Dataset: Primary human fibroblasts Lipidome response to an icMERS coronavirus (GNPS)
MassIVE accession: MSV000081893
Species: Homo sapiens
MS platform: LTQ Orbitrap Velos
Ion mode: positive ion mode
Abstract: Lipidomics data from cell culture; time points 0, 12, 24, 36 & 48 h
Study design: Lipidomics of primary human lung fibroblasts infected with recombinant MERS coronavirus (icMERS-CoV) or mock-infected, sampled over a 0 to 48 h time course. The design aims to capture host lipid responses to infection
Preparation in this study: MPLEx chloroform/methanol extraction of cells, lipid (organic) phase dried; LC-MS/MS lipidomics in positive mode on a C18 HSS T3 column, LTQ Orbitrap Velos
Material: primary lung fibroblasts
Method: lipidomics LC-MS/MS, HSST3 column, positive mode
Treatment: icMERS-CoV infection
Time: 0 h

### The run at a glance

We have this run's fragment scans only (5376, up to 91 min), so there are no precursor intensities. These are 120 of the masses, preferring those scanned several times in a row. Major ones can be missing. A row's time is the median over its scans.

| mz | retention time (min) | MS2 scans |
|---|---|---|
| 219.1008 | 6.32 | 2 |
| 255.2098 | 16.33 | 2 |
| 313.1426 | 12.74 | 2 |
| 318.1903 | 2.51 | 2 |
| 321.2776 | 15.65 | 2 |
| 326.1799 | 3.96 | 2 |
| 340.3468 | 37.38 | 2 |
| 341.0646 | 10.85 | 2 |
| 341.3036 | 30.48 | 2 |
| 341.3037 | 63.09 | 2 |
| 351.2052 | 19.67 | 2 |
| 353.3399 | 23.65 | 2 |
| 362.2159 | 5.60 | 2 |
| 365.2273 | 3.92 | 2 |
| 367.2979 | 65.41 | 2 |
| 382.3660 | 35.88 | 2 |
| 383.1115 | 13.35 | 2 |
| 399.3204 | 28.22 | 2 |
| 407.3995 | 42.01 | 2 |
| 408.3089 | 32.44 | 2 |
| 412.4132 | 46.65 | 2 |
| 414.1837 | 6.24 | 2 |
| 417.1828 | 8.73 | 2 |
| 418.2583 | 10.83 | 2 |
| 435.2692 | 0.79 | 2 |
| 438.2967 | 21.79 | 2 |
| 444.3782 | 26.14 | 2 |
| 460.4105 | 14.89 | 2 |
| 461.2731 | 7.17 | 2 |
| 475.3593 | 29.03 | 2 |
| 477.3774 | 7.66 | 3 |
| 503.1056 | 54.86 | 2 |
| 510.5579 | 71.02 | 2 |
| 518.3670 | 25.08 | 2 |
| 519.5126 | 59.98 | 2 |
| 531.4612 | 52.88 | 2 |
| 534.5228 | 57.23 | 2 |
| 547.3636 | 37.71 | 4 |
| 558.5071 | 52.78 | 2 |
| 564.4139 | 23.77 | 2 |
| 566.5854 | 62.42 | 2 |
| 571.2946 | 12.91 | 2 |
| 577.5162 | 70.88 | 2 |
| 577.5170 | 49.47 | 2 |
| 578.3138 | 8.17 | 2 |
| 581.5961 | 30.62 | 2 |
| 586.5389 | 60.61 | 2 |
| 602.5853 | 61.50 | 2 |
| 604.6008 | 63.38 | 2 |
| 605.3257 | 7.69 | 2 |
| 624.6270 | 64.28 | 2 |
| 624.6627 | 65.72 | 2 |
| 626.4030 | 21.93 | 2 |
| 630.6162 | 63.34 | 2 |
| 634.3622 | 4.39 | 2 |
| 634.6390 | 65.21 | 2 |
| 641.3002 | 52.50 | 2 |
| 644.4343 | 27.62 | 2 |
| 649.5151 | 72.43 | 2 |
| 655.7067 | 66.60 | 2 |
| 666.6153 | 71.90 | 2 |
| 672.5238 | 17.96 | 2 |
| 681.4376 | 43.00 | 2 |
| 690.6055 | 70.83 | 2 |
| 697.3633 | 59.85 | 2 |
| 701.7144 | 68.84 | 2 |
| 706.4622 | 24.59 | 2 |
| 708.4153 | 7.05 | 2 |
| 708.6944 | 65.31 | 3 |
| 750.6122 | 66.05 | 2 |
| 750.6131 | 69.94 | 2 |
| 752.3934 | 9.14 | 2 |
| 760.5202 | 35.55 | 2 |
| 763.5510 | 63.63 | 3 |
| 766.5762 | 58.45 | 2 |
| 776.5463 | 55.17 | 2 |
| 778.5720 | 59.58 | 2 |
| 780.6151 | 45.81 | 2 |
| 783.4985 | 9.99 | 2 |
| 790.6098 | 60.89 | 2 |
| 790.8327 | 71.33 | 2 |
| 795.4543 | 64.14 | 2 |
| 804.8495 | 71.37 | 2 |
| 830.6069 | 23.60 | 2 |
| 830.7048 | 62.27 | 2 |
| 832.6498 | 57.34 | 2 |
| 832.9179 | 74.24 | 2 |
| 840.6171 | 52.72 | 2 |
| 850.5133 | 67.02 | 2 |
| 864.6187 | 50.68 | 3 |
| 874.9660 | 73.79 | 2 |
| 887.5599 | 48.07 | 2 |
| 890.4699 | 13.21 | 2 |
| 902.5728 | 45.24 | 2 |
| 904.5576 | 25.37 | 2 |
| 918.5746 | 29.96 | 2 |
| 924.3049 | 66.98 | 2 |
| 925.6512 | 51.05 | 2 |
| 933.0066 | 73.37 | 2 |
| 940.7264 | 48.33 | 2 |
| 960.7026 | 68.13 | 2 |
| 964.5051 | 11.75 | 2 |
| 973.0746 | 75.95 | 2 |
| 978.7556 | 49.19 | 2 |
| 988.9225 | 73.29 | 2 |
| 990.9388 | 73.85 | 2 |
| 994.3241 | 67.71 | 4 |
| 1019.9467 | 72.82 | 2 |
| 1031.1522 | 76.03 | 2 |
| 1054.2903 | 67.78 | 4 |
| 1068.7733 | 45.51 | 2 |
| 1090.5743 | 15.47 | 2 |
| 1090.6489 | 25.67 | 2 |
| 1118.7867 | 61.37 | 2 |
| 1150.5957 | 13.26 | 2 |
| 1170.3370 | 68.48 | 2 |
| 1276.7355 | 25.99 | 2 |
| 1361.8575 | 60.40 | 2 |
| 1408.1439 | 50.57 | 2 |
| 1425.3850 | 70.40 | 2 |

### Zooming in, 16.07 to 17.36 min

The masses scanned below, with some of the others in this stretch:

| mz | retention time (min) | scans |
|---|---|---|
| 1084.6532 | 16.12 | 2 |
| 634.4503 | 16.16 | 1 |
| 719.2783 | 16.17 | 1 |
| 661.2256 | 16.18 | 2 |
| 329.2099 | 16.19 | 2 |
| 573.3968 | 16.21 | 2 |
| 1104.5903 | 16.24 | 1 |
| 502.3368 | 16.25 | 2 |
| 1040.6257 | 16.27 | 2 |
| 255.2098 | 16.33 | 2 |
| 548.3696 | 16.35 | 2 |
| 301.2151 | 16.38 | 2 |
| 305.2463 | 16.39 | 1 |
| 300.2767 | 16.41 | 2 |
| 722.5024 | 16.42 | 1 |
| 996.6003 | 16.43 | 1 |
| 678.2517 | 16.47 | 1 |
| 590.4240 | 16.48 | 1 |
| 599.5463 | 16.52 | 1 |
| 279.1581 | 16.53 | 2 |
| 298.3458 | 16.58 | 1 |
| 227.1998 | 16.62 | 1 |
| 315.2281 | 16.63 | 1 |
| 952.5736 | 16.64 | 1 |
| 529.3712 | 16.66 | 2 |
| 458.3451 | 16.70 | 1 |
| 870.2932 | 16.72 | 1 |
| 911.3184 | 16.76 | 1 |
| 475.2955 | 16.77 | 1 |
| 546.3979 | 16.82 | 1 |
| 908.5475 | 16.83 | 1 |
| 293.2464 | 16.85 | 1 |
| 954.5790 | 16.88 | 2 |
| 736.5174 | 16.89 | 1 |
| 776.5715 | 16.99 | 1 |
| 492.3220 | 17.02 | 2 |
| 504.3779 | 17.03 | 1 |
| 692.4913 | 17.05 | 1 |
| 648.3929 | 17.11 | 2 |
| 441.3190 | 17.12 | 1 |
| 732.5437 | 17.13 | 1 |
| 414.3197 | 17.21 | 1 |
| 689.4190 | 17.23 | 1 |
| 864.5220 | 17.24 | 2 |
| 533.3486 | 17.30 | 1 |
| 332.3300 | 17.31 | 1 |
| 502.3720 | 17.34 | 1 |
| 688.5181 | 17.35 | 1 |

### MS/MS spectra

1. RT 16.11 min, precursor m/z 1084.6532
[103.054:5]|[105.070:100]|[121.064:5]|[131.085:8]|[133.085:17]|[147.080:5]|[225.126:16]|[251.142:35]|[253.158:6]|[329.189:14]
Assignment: By mass alone: 133.085 C6H13O3+, 131.085 C10H11+, 105.070 C8H9+, 103.054 C8H7+. No formula scored well. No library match.

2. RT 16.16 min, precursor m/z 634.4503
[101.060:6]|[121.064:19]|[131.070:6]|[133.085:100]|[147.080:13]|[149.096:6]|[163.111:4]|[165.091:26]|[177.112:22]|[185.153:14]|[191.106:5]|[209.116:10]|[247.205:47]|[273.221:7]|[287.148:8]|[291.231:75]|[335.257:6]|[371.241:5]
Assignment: [M+NH4]+ of C33H60O10: Nonoxynol-9, CCCCCCCCCc1ccc(OCCOCCOCCOCCOCCOCCOCCOCCOCCO)cc1, or an isomer much like it. Class: Phenol ethers.
Ranked candidates for C33H60O10 [M+NH4]+: Nonoxynol-9, CCCCCCCCCc1ccc(OCCOCCOCCOCCOCCOCCOCCOCCOCCO)cc1 0.26 | CCC(C)CCC(CC)c1ccc(OCCOCCOCCOCCOCCOCCOCCOCCOCCO)cc1 0.07 | CCC(C)CC(C)(CC)c1ccc(OCCOCCOCCOCCOCCOCCOCCOCCOCCO)cc1 0.06 | CCCCCCC(C)(C)c1ccc(OCCOCCOCCOCCOCCOCCOCCOCCOCCO)cc1 0.05 | something else 0.56
Peaks: 101.060 C5H9O2+ | 121.064 C8H9O+ | 131.070 C6H11O3+ | 133.085 C6H13O3+ | 147.080 C10H11O+ | 149.096 C10H13O+ | 163.111 C11H15O+ | 165.091 C10H13O2+ | 177.112 C8H17O4+ | 185.153 C11H21O2+ | 191.106 C12H15O2+ | 209.116 C12H17O3+ | 247.205 C17H27O+ | 273.221 C19H29O+ | 287.148 C14H23O6+ | 291.231 C19H31O2+ | 335.257 C21H35O3+ | 371.241 C20H35O6+

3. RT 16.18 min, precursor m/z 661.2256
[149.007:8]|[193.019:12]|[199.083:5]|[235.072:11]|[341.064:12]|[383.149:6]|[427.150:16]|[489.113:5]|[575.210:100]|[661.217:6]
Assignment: Best ion formula, uncertain: C36H37O12+. A better scan would help confirm this.

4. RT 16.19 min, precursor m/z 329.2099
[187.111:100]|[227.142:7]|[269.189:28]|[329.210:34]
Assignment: Composition C21H29O3+; not identified further. Class: Prenol lipids.
Peaks: 187.111 C13H15O+ | 227.142 C16H19O+ | 269.189 C19H25O+ loss of C2H4O2 | 329.210 C21H29O3+ (precursor)

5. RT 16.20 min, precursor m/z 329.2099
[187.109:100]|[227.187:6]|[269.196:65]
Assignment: Composition C21H29O3+; not identified further. A better scan would help confirm this. Some main peaks are unassigned, so the spectrum may be mixed.

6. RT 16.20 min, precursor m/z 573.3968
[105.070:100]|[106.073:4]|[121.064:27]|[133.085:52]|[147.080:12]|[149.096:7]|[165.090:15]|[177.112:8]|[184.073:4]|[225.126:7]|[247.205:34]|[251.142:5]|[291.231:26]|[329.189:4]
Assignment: Tentatively CCCCCCCCCc1ccc(OCCOCCOCCOCCOCCOCCOCCOCCO)cc1 or a related isomer (C31H56O9, [M+H]+).
Ranked candidates for C31H56O9 [M+H]+: CCCCCCCCCc1ccc(OCCOCCOCCOCCOCCOCCOCCOCCO)cc1 0.31 | CCCCCCC(C)(C)c1ccc(OCCOCCOCCOCCOCCOCCOCCOCCO)cc1 0.03 | CCC(C)CCC(CC)c1ccc(OCCOCCOCCOCCOCCOCCOCCOCCO)cc1 0.03 | something else 0.63
Peaks: 105.070 C8H9+ | 121.064 C8H9O+ | 147.080 C10H11O+ | 149.096 C10H13O+ | 165.090 C10H13O2+ | 225.126 C16H17O+ | 247.205 C17H27O+ | 251.142 C18H19O+ | 291.231 C19H31O2+

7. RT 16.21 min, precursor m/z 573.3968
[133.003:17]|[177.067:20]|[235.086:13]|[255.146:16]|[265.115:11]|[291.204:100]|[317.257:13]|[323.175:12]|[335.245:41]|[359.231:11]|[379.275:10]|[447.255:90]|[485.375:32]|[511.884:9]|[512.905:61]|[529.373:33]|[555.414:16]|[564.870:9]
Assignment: Best ion formula, uncertain: C31H57O9+. A better scan would help confirm this. Some main peaks are unassigned, so the spectrum may be mixed.

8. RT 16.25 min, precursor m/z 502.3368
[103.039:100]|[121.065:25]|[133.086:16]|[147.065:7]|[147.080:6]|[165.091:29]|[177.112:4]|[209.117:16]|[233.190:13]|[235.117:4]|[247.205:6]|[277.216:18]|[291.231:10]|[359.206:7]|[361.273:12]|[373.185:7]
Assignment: Tentatively CC(C)(C)CC(C)(C)c1ccc(OCCOCCOCCOCCOCCOCC(=O)O)cc1 or a related isomer (C26H44O8, [M+NH4]+). Class: Benzene and substituted derivatives.
Ranked candidates for C26H44O8 [M+NH4]+: CC(C)(C)CC(C)(C)c1ccc(OCCOCCOCCOCCOCCOCC(=O)O)cc1 0.39 | CCCCCC(C)(C)c1ccc(OCCOCCOCCOCCOCCOCC(=O)O)cc1 0.05 | CCCCCCCCc1ccc(OCCOCCOCCOCCOCCOCC(=O)O)cc1 0.04 | something else 0.52
Peaks: 103.039 C4H7O3+ | 121.065 C8H9O+ | 133.086 C6H13O3+ | 147.065 C6H11O4+ | 147.080 C10H11O+ | 165.091 C10H13O2+ | 177.112 C8H17O4+ | 209.117 C12H17O3+ | 233.190 C16H25O+ | 235.117 C10H19O6+ | 247.205 C17H27O+ | 277.216 C18H29O2+ | 291.231 C19H31O2+ | 359.206 C18H31O7+ | 361.273 C23H37O3+ | 373.185 C18H29O8+

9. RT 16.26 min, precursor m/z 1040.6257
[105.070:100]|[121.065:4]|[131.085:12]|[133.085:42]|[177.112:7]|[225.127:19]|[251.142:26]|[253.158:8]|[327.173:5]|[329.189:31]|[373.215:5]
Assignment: By mass alone: 133.085 C6H13O3+, 131.085 C10H11+, 105.070 C8H9+. No formula scored well. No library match.

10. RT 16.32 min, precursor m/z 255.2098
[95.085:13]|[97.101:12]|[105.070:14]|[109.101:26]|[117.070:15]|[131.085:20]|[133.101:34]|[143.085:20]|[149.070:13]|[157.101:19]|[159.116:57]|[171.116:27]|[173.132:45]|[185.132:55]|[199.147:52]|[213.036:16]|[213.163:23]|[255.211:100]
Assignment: Losses from the precursor: C3H6 to 213.163, C4H8 to 199.147. Candidate ion formulas, none certain: C19H27+ 0.76. Under C19H27+: assigned ions: 213.163 C16H21+, 199.147 C15H19+, 185.132 C14H17+, 173.132 C13H17+, 171.116 C13H15+, 159.116 C12H15+, 157.101 C12H13+, 143.085 C11H11+, 133.101 C10H13+, 131.085 C10H11+, 117.070 C9H9+, 109.101 C8H13+, 105.070 C8H9+, 97.101 C7H13+, 95.085 C7H11+. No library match.

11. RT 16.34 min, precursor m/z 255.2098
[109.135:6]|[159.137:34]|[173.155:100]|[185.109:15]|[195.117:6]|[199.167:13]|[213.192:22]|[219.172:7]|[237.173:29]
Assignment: Composition C19H27+; not identified further. A better scan would help confirm this. Some main peaks are unassigned, so the spectrum may be mixed.

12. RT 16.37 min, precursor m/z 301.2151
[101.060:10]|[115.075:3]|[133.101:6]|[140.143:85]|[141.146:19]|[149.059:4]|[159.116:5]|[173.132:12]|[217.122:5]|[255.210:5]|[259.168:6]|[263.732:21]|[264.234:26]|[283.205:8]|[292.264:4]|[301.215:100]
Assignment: C20H29O2+; most likely C20H28O2 as [M+H]+. No structure assigned.

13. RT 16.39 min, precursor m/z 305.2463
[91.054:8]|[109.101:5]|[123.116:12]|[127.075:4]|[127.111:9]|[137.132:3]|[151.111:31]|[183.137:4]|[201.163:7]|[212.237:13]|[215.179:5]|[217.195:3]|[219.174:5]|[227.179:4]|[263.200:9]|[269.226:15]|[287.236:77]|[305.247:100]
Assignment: C20H33O2+; most likely C20H32O2 as [M+H]+. No structure assigned.
Peaks: 91.054 C7H7+ | 109.101 C8H13+ | 123.116 C9H15+ | 127.075 C7H11O2+ | 127.111 C8H15O+ | 137.132 C10H17+ | 151.111 C10H15O+ | 183.137 C11H19O2+ | 201.163 C15H21+ | 215.179 C16H23+ loss of C4H10O2 | 217.195 C16H25+ loss of C4H8O2 | 219.174 C15H23O+ loss of C5H10O | 227.179 C17H23+ | 263.200 C17H27O2+ loss of C3H6 | 269.226 C20H29+ loss of 2 H2O | 287.236 C20H31O+ loss of H2O | 305.247 C20H33O2+ (precursor)

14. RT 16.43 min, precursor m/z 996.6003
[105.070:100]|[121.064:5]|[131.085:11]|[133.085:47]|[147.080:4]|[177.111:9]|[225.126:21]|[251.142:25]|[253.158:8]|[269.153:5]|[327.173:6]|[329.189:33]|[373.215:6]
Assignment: By mass alone: 133.085 C6H13O3+, 131.085 C10H11+, 105.070 C8H9+. No formula scored well. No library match.

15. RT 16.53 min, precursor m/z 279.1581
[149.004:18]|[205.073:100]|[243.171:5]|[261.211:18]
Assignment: Composition C16H23O4+; not identified further. A better scan would help confirm this. Some main peaks are unassigned, so the spectrum may be mixed.

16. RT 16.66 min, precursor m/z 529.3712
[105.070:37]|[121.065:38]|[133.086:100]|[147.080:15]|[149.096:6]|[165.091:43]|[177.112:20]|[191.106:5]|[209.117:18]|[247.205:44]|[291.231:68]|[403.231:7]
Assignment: Tentatively CCCCCCCCCc1ccc(OCCOCCOCCOCCOCCOCCOCCO)cc1 or a related isomer (C29H52O8, [M+H]+).
Ranked candidates for C29H52O8 [M+H]+: CCCCCCCCCc1ccc(OCCOCCOCCOCCOCCOCCOCCO)cc1 0.38 | CCCCCCC(C)(C)c1ccc(OCCOCCOCCOCCOCCOCCOCCO)cc1 0.07 | CCCCCCCCCc1ccccc1OCCOCCOCCOCCOCCOCCOCCO 0.05 | something else 0.50
Peaks: 105.070 C8H9+ | 121.065 C8H9O+ | 147.080 C10H11O+ | 149.096 C10H13O+ | 165.091 C10H13O2+ | 191.106 C12H15O2+ | 209.117 C12H17O3+ | 247.205 C17H27O+ | 291.231 C19H31O2+ | 403.231 C20H35O8+

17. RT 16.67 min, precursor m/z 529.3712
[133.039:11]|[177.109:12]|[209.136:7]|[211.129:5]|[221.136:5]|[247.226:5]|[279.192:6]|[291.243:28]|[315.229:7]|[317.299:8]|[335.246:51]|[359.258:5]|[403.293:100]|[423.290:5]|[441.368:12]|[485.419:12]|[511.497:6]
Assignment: Composition C29H53O8+; not identified further. A better scan would help confirm this. Some main peaks are unassigned, so the spectrum may be mixed.

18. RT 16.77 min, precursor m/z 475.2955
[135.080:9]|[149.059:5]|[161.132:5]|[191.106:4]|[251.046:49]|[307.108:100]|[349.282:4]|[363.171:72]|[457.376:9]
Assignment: C28H44O4P+; most likely C28H43O4P as [M+H]+. No structure assigned. Class: Organic phosphoric acids and derivatives.
Ranked candidates for C28H43O4P [M+H]+: bis(2,4-ditert-butylphenyl) hydrogen phosphate, CC(C)(C)c1ccc(OP(=O)(O)Oc2ccc(C(C)(C)C)cc2C(C)(C)C)c(C(C)(C)C)c1 0.34 | something else 0.66
Peaks: 135.080 C9H11O+ | 161.132 C12H17+ | 251.046 C12H12O4P+ | 307.108 C16H20O4P+ | 363.171 C20H28O4P+

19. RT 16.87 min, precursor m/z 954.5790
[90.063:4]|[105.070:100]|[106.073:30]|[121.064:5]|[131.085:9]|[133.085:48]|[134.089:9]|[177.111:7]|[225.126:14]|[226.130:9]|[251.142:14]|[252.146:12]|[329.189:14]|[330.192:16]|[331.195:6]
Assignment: By mass alone: 133.085 C6H13O3+, 131.085 C10H11+, 121.064 C8H9O+, 105.070 C8H9+. No formula scored well. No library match.

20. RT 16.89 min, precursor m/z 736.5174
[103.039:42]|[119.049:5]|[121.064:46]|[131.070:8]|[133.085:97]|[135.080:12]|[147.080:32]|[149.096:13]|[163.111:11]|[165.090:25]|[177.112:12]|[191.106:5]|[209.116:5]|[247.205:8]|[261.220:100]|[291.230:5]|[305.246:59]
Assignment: C38H74NO12+; most likely C38H70O12 as [M+NH4]+. No structure assigned.
Ranked candidates for C38H70O12 [M+NH4]+: CCCCCCCCCCc1ccc(OCCOCCOCCOCCOCCOCCOCCOCCOCCOCCOCCO)cc1 (in silico) 0.21 | something else 0.79
Peaks: 103.039 C4H7O3+ | 119.049 C8H7O+ | 121.064 C8H9O+ | 131.070 C6H11O3+ | 133.085 C6H13O3+ | 135.080 C9H11O+ | 147.080 C10H11O+ | 149.096 C10H13O+ | 163.111 C11H15O+ | 165.090 C10H13O2+ | 177.112 C8H17O4+ | 191.106 C12H15O2+ | 209.116 C12H17O3+ | 247.205 C17H27O+ | 261.220 C18H29O+ | 291.230 C19H31O2+ | 305.246 C20H33O2+

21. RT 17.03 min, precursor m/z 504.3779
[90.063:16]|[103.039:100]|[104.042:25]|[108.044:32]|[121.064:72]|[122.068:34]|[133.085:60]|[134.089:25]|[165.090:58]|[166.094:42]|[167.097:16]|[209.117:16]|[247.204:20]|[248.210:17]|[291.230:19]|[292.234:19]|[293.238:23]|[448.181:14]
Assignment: By mass alone: 133.085 C6H13O3+, 121.064 C8H9O+, 108.044 C6H6NO+, 103.039 C4H7O3+. Candidate ion formulas, none certain: C29H50N3O4+ 0.29. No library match.

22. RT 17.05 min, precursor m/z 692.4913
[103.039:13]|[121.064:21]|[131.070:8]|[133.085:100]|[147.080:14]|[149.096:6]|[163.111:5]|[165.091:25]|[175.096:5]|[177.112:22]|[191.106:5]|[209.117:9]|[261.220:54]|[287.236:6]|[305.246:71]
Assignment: C36H70NO11+; most likely C36H66O11 as [M+NH4]+. No structure assigned.
Ranked candidates for C36H66O11 [M+NH4]+: CCCCCCCCCCc1ccc(OCCOCCOCCOCCOCCOCCOCCOCCOCCOCCO)cc1 (in silico) 0.19 | CCCCCCCCCCc1ccccc1OCCOCCOCCOCCOCCOCCOCCOCCOCCOCCO 0.04 | something else 0.77
Peaks: 103.039 C4H7O3+ | 121.064 C8H9O+ | 131.070 C6H11O3+ | 133.085 C6H13O3+ | 147.080 C10H11O+ | 149.096 C10H13O+ | 163.111 C11H15O+ | 165.091 C10H13O2+ | 175.096 C8H15O4+ | 177.112 C8H17O4+ | 191.106 C12H15O2+ | 209.117 C12H17O3+ | 261.220 C18H29O+ | 287.236 C20H31O+ | 305.246 C20H33O2+

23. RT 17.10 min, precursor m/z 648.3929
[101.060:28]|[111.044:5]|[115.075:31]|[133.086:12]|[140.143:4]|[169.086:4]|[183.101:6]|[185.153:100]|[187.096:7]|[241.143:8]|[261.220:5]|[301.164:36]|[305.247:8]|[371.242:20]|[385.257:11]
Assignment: Best ion formula, uncertain: C32H58NO12+.
Peaks: 101.060 C5H9O2+ | 111.044 C6H7O2+ | 115.075 C6H11O2+ | 133.086 C6H13O3+ | 169.086 C9H13O3+ | 183.101 C10H15O3+ | 185.153 C11H21O2+ | 187.096 C9H15O4+ | 241.143 C13H21O4+ | 261.220 C18H29O+ | 301.164 C15H25O6+ | 305.247 C20H33O2+ | 371.242 C20H35O6+ | 385.257 C21H37O6+

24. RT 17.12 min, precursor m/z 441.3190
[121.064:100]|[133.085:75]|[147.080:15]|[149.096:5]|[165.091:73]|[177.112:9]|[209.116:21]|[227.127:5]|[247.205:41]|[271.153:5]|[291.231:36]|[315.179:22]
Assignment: C25H45O6+; most likely C25H44O6 as [M+H]+. No structure assigned. Class: Benzene and substituted derivatives.
Ranked candidates for C25H44O6 [M+H]+: CCCCCCC(C)(C)c1ccc(OCCOCCOCCOCCOCCO)cc1 0.23 | CCCCCCCCCc1ccc(OCCOCCOCCOCCOCCO)cc1 0.22 | something else 0.55
Peaks: 121.064 C8H9O+ | 147.080 C10H11O+ | 149.096 C10H13O+ | 165.091 C10H13O2+ | 209.116 C12H17O3+ | 227.127 C12H19O4+ | 247.205 C17H27O+ | 271.153 C14H23O5+ | 291.231 C19H31O2+ | 315.179 C16H27O6+

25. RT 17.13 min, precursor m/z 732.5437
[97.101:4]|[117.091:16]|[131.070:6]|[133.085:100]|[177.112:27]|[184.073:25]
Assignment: Tentatively CCCCCCCCCCCCOCCOCCOCCOCCOCCOCCOCCOCCOCCOCCOCCOCCO or a related isomer (C36H74O13, [M+NH4]+). Class: Organooxygen compounds.
Ranked candidates for C36H74O13 [M+NH4]+: CCCCCCCCCCCCOCCOCCOCCOCCOCCOCCOCCOCCOCCOCCOCCOCCO 0.41 | something else 0.59
Peaks: 97.101 C7H13+ | 117.091 C6H13O2+ | 131.070 C6H11O3+ | 133.085 C6H13O3+ | 177.112 C8H17O4+

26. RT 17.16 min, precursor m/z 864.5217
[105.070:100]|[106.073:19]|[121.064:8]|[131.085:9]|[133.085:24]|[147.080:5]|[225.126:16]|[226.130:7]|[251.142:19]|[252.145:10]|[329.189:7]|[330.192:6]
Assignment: By mass alone: 133.085 C6H13O3+, 131.085 C10H11+, 121.064 C8H9O+, 105.070 C8H9+. No formula scored well. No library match.

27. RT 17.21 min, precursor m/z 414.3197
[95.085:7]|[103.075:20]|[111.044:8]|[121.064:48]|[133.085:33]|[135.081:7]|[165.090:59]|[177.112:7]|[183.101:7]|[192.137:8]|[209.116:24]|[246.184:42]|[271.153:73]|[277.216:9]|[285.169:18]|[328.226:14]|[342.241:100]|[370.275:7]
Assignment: Composition C23H44NO5+; not identified further.
Peaks: 95.085 C7H11+ | 103.075 C5H11O2+ | 111.044 C6H7O2+ | 121.064 C8H9O+ | 135.081 C9H11O+ | 165.090 C10H13O2+ | 183.101 C10H15O3+ | 192.137 C12H18NO+ | 209.116 C12H17O3+ | 271.153 C14H23O5+ | 285.169 C15H25O5+

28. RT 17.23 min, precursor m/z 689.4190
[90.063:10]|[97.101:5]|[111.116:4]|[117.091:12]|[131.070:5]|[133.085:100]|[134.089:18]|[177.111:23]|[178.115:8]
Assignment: By mass alone: 133.085 C6H13O3+, 117.091 C6H13O2+. No formula scored well. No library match.

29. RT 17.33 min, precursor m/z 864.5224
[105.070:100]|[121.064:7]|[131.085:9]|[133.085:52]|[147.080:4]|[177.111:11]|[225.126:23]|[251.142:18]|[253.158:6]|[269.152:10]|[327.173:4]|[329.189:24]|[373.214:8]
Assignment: By mass alone: 133.085 C6H13O3+, 131.085 C10H11+, 121.064 C8H9O+, 105.070 C8H9+. No formula scored well. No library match.

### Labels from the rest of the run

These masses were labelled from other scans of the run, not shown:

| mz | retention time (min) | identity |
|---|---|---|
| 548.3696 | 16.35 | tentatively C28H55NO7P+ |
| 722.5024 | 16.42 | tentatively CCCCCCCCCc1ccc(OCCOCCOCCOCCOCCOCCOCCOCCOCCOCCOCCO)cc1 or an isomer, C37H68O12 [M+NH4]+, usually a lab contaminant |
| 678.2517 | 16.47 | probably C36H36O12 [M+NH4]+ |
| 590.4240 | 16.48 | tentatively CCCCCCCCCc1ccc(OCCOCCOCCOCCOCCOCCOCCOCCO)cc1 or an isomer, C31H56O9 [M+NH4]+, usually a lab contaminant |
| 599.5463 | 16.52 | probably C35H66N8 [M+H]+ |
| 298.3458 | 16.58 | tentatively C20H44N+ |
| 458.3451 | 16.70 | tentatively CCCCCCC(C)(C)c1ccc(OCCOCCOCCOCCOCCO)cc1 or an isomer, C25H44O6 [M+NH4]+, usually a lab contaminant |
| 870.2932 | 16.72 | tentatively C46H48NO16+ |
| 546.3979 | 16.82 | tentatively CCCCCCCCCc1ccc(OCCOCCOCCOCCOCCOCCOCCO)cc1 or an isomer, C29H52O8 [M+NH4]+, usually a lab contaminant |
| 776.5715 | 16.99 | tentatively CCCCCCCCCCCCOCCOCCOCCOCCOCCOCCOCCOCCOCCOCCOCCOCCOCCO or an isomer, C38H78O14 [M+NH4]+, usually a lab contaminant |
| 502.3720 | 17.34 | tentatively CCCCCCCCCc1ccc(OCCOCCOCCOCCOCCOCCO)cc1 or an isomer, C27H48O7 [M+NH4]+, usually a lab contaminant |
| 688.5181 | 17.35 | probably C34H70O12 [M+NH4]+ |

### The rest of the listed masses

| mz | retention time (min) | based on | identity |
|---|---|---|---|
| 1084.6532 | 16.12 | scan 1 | unlabelled |
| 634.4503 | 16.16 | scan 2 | Nonoxynol-9 or an isomer, C33H60O10 [M+NH4]+, usually a lab contaminant |
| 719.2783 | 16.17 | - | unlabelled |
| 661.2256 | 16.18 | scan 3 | tentatively C36H37O12+ |
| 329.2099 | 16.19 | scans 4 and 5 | C21H29O3+ |
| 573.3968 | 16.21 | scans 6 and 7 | tentatively CCCCCCCCCc1ccc(OCCOCCOCCOCCOCCOCCOCCOCCO)cc1 or an isomer, C31H56O9 [M+H]+, usually a lab contaminant |
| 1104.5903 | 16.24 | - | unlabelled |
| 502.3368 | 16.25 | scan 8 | tentatively CC(C)(C)CC(C)(C)c1ccc(OCCOCCOCCOCCOCCOCC(=O)O)cc1 or an isomer, C26H44O8 [M+NH4]+, usually a lab contaminant |
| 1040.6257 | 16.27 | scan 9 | unlabelled |
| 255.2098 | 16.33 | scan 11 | probably C19H27+ (the spectrum may be mixed) |
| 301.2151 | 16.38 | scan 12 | probably C20H28O2 [M+H]+ |
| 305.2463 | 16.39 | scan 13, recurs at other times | probably C20H32O2 [M+H]+ (perhaps background, or a peak's tail) |
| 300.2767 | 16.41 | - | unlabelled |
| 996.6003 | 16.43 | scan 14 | unlabelled |
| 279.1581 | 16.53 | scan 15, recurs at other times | probably C16H23O4+ (the spectrum may be mixed) (perhaps background, or a peak's tail) |
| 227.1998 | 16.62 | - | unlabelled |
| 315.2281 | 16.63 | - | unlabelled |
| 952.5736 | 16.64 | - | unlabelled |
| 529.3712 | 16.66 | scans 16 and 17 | tentatively CCCCCCCCCc1ccc(OCCOCCOCCOCCOCCOCCOCCO)cc1 or an isomer, C29H52O8 [M+H]+, usually a lab contaminant |
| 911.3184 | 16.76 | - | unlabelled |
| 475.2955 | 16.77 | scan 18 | probably C28H43O4P [M+H]+ |
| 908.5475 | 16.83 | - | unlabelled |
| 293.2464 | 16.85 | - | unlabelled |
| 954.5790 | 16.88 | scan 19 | unlabelled |
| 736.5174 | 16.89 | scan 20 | probably C38H70O12 [M+NH4]+ |
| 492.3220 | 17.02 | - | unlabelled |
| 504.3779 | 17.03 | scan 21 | unlabelled |
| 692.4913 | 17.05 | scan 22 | probably C36H66O11 [M+NH4]+ |
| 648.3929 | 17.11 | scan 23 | tentatively C32H58NO12+ |
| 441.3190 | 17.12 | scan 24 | probably C25H44O6 [M+H]+ |
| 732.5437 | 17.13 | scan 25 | tentatively CCCCCCCCCCCCOCCOCCOCCOCCOCCOCCOCCOCCOCCOCCOCCOCCO or an isomer, C36H74O13 [M+NH4]+, usually a lab contaminant |
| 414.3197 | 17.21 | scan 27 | C23H44NO5+ |
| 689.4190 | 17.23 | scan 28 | unlabelled |
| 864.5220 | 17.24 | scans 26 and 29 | unlabelled |
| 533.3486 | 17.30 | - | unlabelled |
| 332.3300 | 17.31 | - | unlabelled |